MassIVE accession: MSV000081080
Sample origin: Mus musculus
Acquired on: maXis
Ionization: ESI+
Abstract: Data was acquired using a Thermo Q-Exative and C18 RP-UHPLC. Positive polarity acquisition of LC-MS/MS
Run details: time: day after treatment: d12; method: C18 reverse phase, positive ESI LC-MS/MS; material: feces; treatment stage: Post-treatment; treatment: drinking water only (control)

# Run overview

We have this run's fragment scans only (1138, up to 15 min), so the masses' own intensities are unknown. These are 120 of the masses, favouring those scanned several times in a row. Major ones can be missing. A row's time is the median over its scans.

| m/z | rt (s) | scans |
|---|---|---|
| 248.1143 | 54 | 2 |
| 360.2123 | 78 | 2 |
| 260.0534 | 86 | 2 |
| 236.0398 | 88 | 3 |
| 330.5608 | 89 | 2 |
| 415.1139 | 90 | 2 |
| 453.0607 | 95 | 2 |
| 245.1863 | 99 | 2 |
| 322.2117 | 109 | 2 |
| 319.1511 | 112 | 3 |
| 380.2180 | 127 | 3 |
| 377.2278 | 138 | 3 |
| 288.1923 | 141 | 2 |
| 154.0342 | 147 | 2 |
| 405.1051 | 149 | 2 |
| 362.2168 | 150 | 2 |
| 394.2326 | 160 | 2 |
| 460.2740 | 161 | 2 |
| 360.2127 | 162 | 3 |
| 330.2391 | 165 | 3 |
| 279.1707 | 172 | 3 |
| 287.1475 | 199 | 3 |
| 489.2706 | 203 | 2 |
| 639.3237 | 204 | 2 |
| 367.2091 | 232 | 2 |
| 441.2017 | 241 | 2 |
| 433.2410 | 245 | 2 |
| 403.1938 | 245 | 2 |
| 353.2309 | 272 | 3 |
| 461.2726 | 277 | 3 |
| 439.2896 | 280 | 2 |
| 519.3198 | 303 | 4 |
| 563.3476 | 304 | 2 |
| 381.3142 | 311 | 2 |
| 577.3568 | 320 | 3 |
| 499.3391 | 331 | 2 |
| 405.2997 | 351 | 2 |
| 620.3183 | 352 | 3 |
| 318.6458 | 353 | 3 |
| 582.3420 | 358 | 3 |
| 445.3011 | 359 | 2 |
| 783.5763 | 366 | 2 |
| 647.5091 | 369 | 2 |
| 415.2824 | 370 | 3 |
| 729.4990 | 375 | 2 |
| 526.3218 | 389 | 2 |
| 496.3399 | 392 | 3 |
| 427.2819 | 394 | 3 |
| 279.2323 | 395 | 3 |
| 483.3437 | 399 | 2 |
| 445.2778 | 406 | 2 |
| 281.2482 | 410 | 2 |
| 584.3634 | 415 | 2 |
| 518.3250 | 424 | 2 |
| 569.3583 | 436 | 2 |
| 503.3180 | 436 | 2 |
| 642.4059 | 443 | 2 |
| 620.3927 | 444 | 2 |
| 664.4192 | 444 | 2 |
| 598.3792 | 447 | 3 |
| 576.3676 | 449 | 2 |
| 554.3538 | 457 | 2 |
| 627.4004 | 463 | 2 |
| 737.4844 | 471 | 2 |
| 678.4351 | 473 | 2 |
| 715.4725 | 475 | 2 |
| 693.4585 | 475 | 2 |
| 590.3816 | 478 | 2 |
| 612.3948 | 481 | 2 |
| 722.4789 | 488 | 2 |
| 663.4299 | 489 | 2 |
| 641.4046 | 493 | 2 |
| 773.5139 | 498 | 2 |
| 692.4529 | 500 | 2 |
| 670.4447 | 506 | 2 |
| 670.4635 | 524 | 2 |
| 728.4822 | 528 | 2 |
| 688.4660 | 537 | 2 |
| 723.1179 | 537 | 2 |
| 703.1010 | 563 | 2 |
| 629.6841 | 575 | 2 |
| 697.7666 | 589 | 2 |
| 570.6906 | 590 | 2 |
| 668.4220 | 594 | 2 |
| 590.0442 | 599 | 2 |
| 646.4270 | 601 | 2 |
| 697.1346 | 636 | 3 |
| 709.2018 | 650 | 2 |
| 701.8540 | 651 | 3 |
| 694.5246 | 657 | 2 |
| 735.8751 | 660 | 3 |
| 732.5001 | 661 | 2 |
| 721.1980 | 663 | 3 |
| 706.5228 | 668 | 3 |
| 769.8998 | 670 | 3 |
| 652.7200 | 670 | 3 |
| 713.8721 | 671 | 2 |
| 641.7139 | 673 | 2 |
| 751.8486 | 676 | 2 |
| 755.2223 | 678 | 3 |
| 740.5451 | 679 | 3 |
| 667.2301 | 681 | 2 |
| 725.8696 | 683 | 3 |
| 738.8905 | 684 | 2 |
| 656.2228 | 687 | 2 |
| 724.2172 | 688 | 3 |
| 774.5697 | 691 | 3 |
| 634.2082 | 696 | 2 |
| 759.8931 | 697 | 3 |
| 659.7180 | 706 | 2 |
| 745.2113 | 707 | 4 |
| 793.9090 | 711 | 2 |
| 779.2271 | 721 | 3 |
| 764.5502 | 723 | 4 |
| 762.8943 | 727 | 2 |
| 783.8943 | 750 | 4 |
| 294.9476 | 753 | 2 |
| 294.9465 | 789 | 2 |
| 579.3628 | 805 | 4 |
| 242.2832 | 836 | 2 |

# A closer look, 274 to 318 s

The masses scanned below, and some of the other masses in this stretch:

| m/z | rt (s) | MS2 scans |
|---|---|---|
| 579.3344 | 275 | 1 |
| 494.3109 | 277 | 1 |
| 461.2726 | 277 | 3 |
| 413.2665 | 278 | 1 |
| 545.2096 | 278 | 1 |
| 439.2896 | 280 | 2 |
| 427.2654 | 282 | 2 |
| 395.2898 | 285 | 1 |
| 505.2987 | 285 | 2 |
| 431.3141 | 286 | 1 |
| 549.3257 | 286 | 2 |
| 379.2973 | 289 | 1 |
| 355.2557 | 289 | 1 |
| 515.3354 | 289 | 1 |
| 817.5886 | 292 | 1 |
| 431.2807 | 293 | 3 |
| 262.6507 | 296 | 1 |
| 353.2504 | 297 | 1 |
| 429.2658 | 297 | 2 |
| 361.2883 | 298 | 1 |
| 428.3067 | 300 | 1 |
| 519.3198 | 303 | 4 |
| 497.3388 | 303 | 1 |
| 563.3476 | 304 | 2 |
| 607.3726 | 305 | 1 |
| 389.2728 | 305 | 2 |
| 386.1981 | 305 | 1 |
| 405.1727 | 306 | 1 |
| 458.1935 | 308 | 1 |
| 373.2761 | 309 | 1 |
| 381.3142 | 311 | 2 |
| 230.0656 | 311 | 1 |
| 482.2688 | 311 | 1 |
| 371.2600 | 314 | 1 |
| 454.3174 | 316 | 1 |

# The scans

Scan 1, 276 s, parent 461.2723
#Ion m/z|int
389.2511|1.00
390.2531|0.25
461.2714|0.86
Ion C21H42NaO9+, likely [M+Na]+ of C21H42O9; structure open.
Candidates for C21H42O9 [M+Na]+, with the chance of each:
CC(O)COC(C)COC(C)COC(C)COC(C)COC(C)COCCC(=O)O, p=0.24
CC(O)COC(C)COC(C)COC(C)COC(C)COC(C)COC(C)C(=O)O (in silico), p=0.11
something else, p=0.65

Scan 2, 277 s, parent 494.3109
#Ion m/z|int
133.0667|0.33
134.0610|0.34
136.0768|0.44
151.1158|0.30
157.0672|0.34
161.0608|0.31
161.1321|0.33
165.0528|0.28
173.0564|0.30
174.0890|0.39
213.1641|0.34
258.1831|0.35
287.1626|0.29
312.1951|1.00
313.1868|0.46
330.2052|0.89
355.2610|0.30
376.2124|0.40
Best ion formula, uncertain: C27H44NO7+.
Peaks:
m/z 134.0610 C8H8NO+
m/z 136.0768 C8H10NO+
m/z 161.0608 C10H9O2+
m/z 161.1321 C12H17+
m/z 213.1641 C16H21+
m/z 287.1626 C18H23O3+
m/z 330.2052 C20H28NO3+
m/z 355.2610 C24H35O2+
m/z 376.2124 C21H30NO5+

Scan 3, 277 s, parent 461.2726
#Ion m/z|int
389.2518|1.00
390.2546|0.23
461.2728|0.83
Ion C21H42NaO9+, likely [M+Na]+ of C21H42O9; structure open.
Candidates for C21H42O9 [M+Na]+, with the chance of each:
CC(O)COC(C)COC(C)COC(C)COC(C)COC(C)COCCC(=O)O, p=0.24
CC(O)COC(C)COC(C)COC(C)COC(C)COC(C)COC(C)C(=O)O (in silico), p=0.11
something else, p=0.65

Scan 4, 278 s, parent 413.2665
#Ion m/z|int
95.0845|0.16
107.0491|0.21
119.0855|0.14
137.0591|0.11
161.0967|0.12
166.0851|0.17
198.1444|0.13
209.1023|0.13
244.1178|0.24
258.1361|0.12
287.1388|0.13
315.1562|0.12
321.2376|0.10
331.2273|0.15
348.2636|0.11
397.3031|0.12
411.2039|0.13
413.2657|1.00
Best ion formula, uncertain: C24H38NaO4+. This scan alone may not settle the call.

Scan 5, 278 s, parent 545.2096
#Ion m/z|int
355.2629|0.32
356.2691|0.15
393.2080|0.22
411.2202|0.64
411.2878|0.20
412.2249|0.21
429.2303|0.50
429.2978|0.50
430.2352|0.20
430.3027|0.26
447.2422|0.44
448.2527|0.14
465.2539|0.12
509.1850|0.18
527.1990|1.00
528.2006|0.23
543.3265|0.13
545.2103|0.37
Mass differences fit H2O to 527.1990, SO3 to 465.2539. No confident formula. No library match.

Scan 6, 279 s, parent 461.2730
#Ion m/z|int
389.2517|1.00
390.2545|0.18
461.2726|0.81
Ion C21H42NaO9+, likely [M+Na]+ of C21H42O9; structure open.
Candidates for C21H42O9 [M+Na]+, with the chance of each:
CC(O)COC(C)COC(C)COC(C)COC(C)COC(C)COCCC(=O)O, p=0.24
CC(O)COC(C)COC(C)COC(C)COC(C)COC(C)COC(C)C(=O)O (in silico), p=0.11
something else, p=0.65

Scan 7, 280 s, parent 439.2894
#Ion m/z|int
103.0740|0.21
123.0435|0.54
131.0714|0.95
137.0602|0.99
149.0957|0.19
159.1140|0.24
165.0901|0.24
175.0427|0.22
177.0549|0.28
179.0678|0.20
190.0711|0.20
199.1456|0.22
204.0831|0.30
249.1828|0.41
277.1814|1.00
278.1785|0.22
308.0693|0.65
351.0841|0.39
Comes out with scan 1, and the two masses fit one molecule, C21H42O9, as [M+Na]+ there and [M+H]+ here. So this ion is probably C21H43O9+.

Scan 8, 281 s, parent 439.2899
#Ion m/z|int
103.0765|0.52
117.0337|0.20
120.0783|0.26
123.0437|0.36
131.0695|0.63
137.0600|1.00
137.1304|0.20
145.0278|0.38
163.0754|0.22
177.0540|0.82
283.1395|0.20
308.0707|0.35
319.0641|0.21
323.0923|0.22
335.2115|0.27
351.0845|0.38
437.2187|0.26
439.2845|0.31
Elutes with scan 1, and the two masses fit one molecule, C21H42O9, as [M+Na]+ there and [M+H]+ here. Going by this scan only: Low-mass fragments fit 103.0765 C5H11O2+. No confident formula. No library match.

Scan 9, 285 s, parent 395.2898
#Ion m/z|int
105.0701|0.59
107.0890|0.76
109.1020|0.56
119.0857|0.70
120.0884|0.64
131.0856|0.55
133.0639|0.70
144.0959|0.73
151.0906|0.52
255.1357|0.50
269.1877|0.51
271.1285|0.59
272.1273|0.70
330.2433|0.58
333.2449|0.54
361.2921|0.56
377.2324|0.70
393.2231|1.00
Best ion formula, uncertain: C22H39N2O4+. This spectrum alone may not be enough to confirm it.

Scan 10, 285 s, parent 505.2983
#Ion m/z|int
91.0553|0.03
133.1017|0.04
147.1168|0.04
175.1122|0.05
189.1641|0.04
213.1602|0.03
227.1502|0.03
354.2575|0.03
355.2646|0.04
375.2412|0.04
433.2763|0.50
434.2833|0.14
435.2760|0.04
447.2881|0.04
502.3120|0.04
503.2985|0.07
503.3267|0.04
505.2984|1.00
Low-mass fragments fit 147.1168 C11H15+, 133.1017 C10H13+, 91.0553 C7H7+. No confident formula. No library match.

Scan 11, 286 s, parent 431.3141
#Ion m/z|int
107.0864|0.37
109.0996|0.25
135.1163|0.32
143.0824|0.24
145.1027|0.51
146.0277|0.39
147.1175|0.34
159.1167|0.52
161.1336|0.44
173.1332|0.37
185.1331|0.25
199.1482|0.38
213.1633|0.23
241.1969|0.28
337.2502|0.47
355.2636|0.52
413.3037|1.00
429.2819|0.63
Tentatively CC(CCC(=O)OCCCO)C1CCC2C3C(O)CC4CC(O)CCC4(C)C3CC(O)C12C or a related isomer (C27H46O6, [M+H-2H2O]+). Class: Steroids and steroid derivatives.
Candidates for C27H46O6 [M+H-2H2O]+, with the chance of each:
CC(CCC(=O)OCCCO)C1CCC2C3C(O)CC4CC(O)CCC4(C)C3CC(O)C12C, p=0.25
CC(CCC(=O)OCCCO)C1CCC2C3C(O)C(O)C4CC(O)CCC4(C)C3CCC12C, p=0.16
COCCOC(=O)CCC(C)C1CCC2C3C(O)CC4CC(O)CCC4(C)C3CC(O)C12C, p=0.06
something else, p=0.53
Peaks:
m/z 107.0864 C8H11+
m/z 135.1163 C10H15+
m/z 145.1027 C11H13+
m/z 147.1175 C11H15+
m/z 159.1167 C12H15+
m/z 161.1336 C12H17+
m/z 173.1332 C13H17+
m/z 185.1331 C14H17+
m/z 199.1482 C15H19+
m/z 213.1633 C16H21+
m/z 241.1969 C18H25+
m/z 337.2502 C24H33O+
m/z 355.2636 C24H35O2+ (C3H8O2 lost)
m/z 413.3037 C27H41O3+ (H2O lost)

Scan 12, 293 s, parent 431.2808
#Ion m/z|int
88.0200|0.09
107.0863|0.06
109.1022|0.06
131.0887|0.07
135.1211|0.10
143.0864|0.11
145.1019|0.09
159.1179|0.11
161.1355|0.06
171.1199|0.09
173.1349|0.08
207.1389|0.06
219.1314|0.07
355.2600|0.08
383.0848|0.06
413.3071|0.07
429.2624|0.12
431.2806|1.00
Best ion formula, uncertain: C26H39O5+.

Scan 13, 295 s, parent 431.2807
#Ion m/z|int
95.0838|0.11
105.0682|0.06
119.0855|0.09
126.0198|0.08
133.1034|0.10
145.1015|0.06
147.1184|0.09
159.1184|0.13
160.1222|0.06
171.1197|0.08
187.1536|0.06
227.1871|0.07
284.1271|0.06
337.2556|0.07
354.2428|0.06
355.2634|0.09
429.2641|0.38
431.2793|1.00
Best ion formula, uncertain: C26H39O5+.

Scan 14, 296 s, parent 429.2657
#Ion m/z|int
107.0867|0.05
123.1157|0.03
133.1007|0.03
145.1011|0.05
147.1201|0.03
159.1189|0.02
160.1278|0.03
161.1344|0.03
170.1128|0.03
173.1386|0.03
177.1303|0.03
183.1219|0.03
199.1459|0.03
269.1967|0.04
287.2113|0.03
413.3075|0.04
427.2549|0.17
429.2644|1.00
Low-mass fragments fit 173.1386 C7H17N4O+, 145.1011 C11H13+, 107.0867 C8H11+. No confident formula. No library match.

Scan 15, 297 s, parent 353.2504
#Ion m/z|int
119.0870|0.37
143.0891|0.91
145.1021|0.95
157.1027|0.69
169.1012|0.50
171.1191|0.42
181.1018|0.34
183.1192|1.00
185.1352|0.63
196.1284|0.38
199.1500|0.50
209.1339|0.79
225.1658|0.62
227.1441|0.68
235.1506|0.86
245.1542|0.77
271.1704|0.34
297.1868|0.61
Ion formula C24H33O2+; adduct and structure open. This scan alone may not settle the call.
Peaks:
m/z 145.1021 C11H13+
m/z 157.1027 C12H13+
m/z 169.1012 C13H13+
m/z 181.1018 C14H13+
m/z 199.1500 C15H19+
m/z 209.1339 C16H17+
m/z 225.1658 C17H21+
m/z 227.1441 C16H19O+
m/z 245.1542 C16H21O2+
m/z 271.1704 C18H23O2+ (C6H10 lost)
m/z 297.1868 C20H25O2+ (C4H8 lost)

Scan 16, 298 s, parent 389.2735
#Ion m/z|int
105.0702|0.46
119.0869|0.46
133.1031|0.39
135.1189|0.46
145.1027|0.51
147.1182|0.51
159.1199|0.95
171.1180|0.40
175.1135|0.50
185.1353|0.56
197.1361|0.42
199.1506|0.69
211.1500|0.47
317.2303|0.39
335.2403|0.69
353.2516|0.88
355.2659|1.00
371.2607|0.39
Mass differences fit 2 H2O to 353.2516, 3 H2O to 335.2403. Low-mass fragments fit 171.1180 C13H15+, 147.1182 C11H15+, 145.1027 C11H13+, 119.0869 C9H11+, 105.0702 C8H9+. Tentative formulas, best first: C21H41O4S+ 0.25. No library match.

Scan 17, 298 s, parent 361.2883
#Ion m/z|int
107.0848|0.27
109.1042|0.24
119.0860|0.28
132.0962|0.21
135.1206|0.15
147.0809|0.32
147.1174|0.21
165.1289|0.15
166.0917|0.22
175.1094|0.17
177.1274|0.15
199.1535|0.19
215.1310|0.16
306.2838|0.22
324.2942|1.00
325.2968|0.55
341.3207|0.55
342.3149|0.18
Best ion formula, uncertain: C22H37N2O2+. This scan alone may not settle the call. Some main peaks are unassigned, so the spectrum may be mixed.

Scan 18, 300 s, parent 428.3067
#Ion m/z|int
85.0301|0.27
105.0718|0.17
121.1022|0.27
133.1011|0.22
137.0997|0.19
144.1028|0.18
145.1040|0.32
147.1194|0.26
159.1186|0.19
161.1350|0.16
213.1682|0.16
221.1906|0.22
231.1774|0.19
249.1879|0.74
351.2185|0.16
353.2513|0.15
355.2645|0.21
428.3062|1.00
Low-mass fragments fit 144.1028 C7H14NO2+, 133.1011 C10H13+, 121.1022 C9H13+. No confident formula. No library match.

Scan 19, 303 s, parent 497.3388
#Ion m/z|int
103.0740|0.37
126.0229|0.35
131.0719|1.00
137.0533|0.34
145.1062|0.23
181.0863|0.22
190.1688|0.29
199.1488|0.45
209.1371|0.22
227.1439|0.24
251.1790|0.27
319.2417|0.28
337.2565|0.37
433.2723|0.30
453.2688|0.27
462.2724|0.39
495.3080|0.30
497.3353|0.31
No confident formula. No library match.

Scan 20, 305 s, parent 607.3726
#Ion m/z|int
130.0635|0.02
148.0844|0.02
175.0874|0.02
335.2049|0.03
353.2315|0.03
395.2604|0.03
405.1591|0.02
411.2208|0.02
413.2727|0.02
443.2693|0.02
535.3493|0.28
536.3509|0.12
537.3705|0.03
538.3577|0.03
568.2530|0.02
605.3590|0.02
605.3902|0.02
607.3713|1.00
Best ion formula, uncertain: C36H51N2O6+.
Candidates for C36H50N2O6 [M+H]+, with the chance of each:
C=CC(=O)OCCCCCCCCCOc1ccc(N=Nc2ccc(OCCCCCCCCCOC(=O)C=C)cc2)cc1, p=0.32
something else, p=0.68
Peaks:
m/z 175.0874 C10H11N2O+
m/z 353.2315 C20H33O5+
m/z 395.2604 C26H35O3+
m/z 443.2693 C29H35N2O2+
m/z 535.3493 C33H47N2O4+ (C3H4O2 lost)
m/z 537.3705 C33H49N2O4+ (C3H2O2 lost)
m/z 607.3713 C36H51N2O6+ precursor

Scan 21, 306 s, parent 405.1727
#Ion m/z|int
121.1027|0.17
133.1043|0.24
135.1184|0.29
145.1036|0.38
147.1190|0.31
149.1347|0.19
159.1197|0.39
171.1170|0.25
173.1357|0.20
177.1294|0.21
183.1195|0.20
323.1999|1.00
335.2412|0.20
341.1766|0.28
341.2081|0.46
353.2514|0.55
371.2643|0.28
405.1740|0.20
Low-mass fragments fit 171.1170 C13H15+. No confident formula. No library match.

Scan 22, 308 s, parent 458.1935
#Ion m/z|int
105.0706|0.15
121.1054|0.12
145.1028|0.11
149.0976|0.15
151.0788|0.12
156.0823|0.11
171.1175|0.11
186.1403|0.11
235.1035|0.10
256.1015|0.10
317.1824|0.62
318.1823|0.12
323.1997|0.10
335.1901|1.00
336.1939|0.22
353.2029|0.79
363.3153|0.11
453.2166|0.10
Low-mass fragments fit 171.1175 C13H15+, 156.0823 C11H10N+, 149.0976 C10H13O+, 105.0706 C8H9+. No confident formula. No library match.

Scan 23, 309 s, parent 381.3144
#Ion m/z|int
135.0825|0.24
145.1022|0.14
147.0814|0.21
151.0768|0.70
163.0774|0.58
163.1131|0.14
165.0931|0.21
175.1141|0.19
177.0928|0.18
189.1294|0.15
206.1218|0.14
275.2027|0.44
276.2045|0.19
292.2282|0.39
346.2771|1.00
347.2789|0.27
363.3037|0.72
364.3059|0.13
Best ion formula, uncertain: C22H41N2O3+. This scan alone may not settle the call.

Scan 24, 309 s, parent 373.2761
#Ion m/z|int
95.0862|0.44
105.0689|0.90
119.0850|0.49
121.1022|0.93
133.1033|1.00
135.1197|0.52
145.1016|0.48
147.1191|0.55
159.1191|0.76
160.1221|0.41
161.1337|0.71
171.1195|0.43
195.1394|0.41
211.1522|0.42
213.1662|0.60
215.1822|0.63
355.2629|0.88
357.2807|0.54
Best ion formula, uncertain: C24H37O3+. Some main peaks are unassigned, so the spectrum may be mixed.

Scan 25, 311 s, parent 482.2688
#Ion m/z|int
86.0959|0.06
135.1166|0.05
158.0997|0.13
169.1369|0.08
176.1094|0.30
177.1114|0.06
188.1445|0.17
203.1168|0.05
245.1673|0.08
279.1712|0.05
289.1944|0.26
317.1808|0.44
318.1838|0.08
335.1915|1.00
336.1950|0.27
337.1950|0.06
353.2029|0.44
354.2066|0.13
Low-mass fragments fit 86.0959 C5H12N+. Tentative formulas, best first: C24H40N3O5S+ 0.09. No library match.

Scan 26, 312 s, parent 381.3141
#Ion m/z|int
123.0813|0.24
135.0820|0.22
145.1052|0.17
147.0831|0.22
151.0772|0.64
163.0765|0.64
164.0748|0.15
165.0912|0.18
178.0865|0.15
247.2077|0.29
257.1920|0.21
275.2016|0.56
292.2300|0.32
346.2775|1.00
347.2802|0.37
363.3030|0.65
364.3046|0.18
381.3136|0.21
Best ion formula, uncertain: C22H41N2O3+. This scan alone may not settle the call.

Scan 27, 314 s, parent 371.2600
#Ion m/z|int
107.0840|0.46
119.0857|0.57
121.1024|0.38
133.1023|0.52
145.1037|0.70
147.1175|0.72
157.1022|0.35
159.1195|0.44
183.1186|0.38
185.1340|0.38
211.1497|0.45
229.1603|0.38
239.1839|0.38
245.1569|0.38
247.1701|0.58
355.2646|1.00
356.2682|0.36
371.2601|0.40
Ion C24H35O3+, likely [M+H-2H2O]+ of C24H38O5; structure open. Class: Steroids and steroid derivatives.
Peaks:
m/z 119.0857 C9H11+
m/z 121.1024 C9H13+
m/z 133.1023 C10H13+
m/z 147.1175 C11H15+
m/z 157.1022 C12H13+
m/z 183.1186 C14H15+
m/z 185.1340 C14H17+
m/z 211.1497 C16H19+
m/z 229.1603 C16H21O+
m/z 247.1701 C16H23O2+
m/z 371.2601 C24H35O3+ precursor

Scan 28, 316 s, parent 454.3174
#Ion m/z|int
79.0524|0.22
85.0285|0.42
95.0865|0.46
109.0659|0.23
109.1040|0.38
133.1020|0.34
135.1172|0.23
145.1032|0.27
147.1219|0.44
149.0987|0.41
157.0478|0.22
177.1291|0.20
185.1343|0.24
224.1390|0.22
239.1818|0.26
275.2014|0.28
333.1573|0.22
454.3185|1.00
Best ion formula, uncertain: C25H44NO6+. Some main peaks are unassigned, so the spectrum may be mixed.

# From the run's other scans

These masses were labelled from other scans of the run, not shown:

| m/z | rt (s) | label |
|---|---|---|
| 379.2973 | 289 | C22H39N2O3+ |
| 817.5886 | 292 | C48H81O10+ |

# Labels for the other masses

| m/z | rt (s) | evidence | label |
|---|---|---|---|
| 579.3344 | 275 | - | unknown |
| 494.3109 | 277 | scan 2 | tentatively C27H44NO7+ |
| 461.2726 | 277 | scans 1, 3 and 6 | probably C21H42O9 [M+Na]+ |
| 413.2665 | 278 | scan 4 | tentatively C24H38NaO4+ |
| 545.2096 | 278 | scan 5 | unknown |
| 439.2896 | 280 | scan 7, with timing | probably [M+H]+ of the molecule that gives 461.2726 (C21H42O9) |
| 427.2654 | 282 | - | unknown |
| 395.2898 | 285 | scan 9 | tentatively C22H39N2O4+ |
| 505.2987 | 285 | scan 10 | unknown |
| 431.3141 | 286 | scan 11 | tentatively CC(CCC(=O)OCCCO)C1CCC2C3C(O)CC4CC(O)CCC4(C)C3CC(O)C12C or an isomer, C27H46O6 [M+H-2H2O]+ |
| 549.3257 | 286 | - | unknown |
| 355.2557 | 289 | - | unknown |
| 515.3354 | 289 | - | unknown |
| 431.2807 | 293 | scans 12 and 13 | tentatively C26H39O5+ |
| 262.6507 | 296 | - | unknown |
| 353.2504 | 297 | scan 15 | probably C24H33O2+ |
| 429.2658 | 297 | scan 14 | unknown |
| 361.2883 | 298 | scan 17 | tentatively C22H37N2O2+ (the spectrum may be mixed) |
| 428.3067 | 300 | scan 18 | unknown |
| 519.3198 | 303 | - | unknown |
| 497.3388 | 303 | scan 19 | unknown |
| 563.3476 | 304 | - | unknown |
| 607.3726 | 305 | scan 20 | tentatively C36H51N2O6+ |
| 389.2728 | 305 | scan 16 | unknown |
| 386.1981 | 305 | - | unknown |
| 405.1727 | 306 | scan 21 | unknown |
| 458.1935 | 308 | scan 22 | unknown |
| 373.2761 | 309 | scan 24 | tentatively C24H37O3+ (the spectrum may be mixed) |
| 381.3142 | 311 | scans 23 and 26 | tentatively C22H41N2O3+ |
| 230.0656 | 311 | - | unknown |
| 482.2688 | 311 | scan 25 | unknown |
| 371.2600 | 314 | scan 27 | probably C24H38O5 [M+H-2H2O]+ |
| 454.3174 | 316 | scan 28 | tentatively C25H44NO6+ (the spectrum may be mixed) |

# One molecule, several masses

- At 277 s, 2 masses probably come from one molecule, C21H42O9: 461.2726 [M+Na]+ and 439.2896 [M+H]+.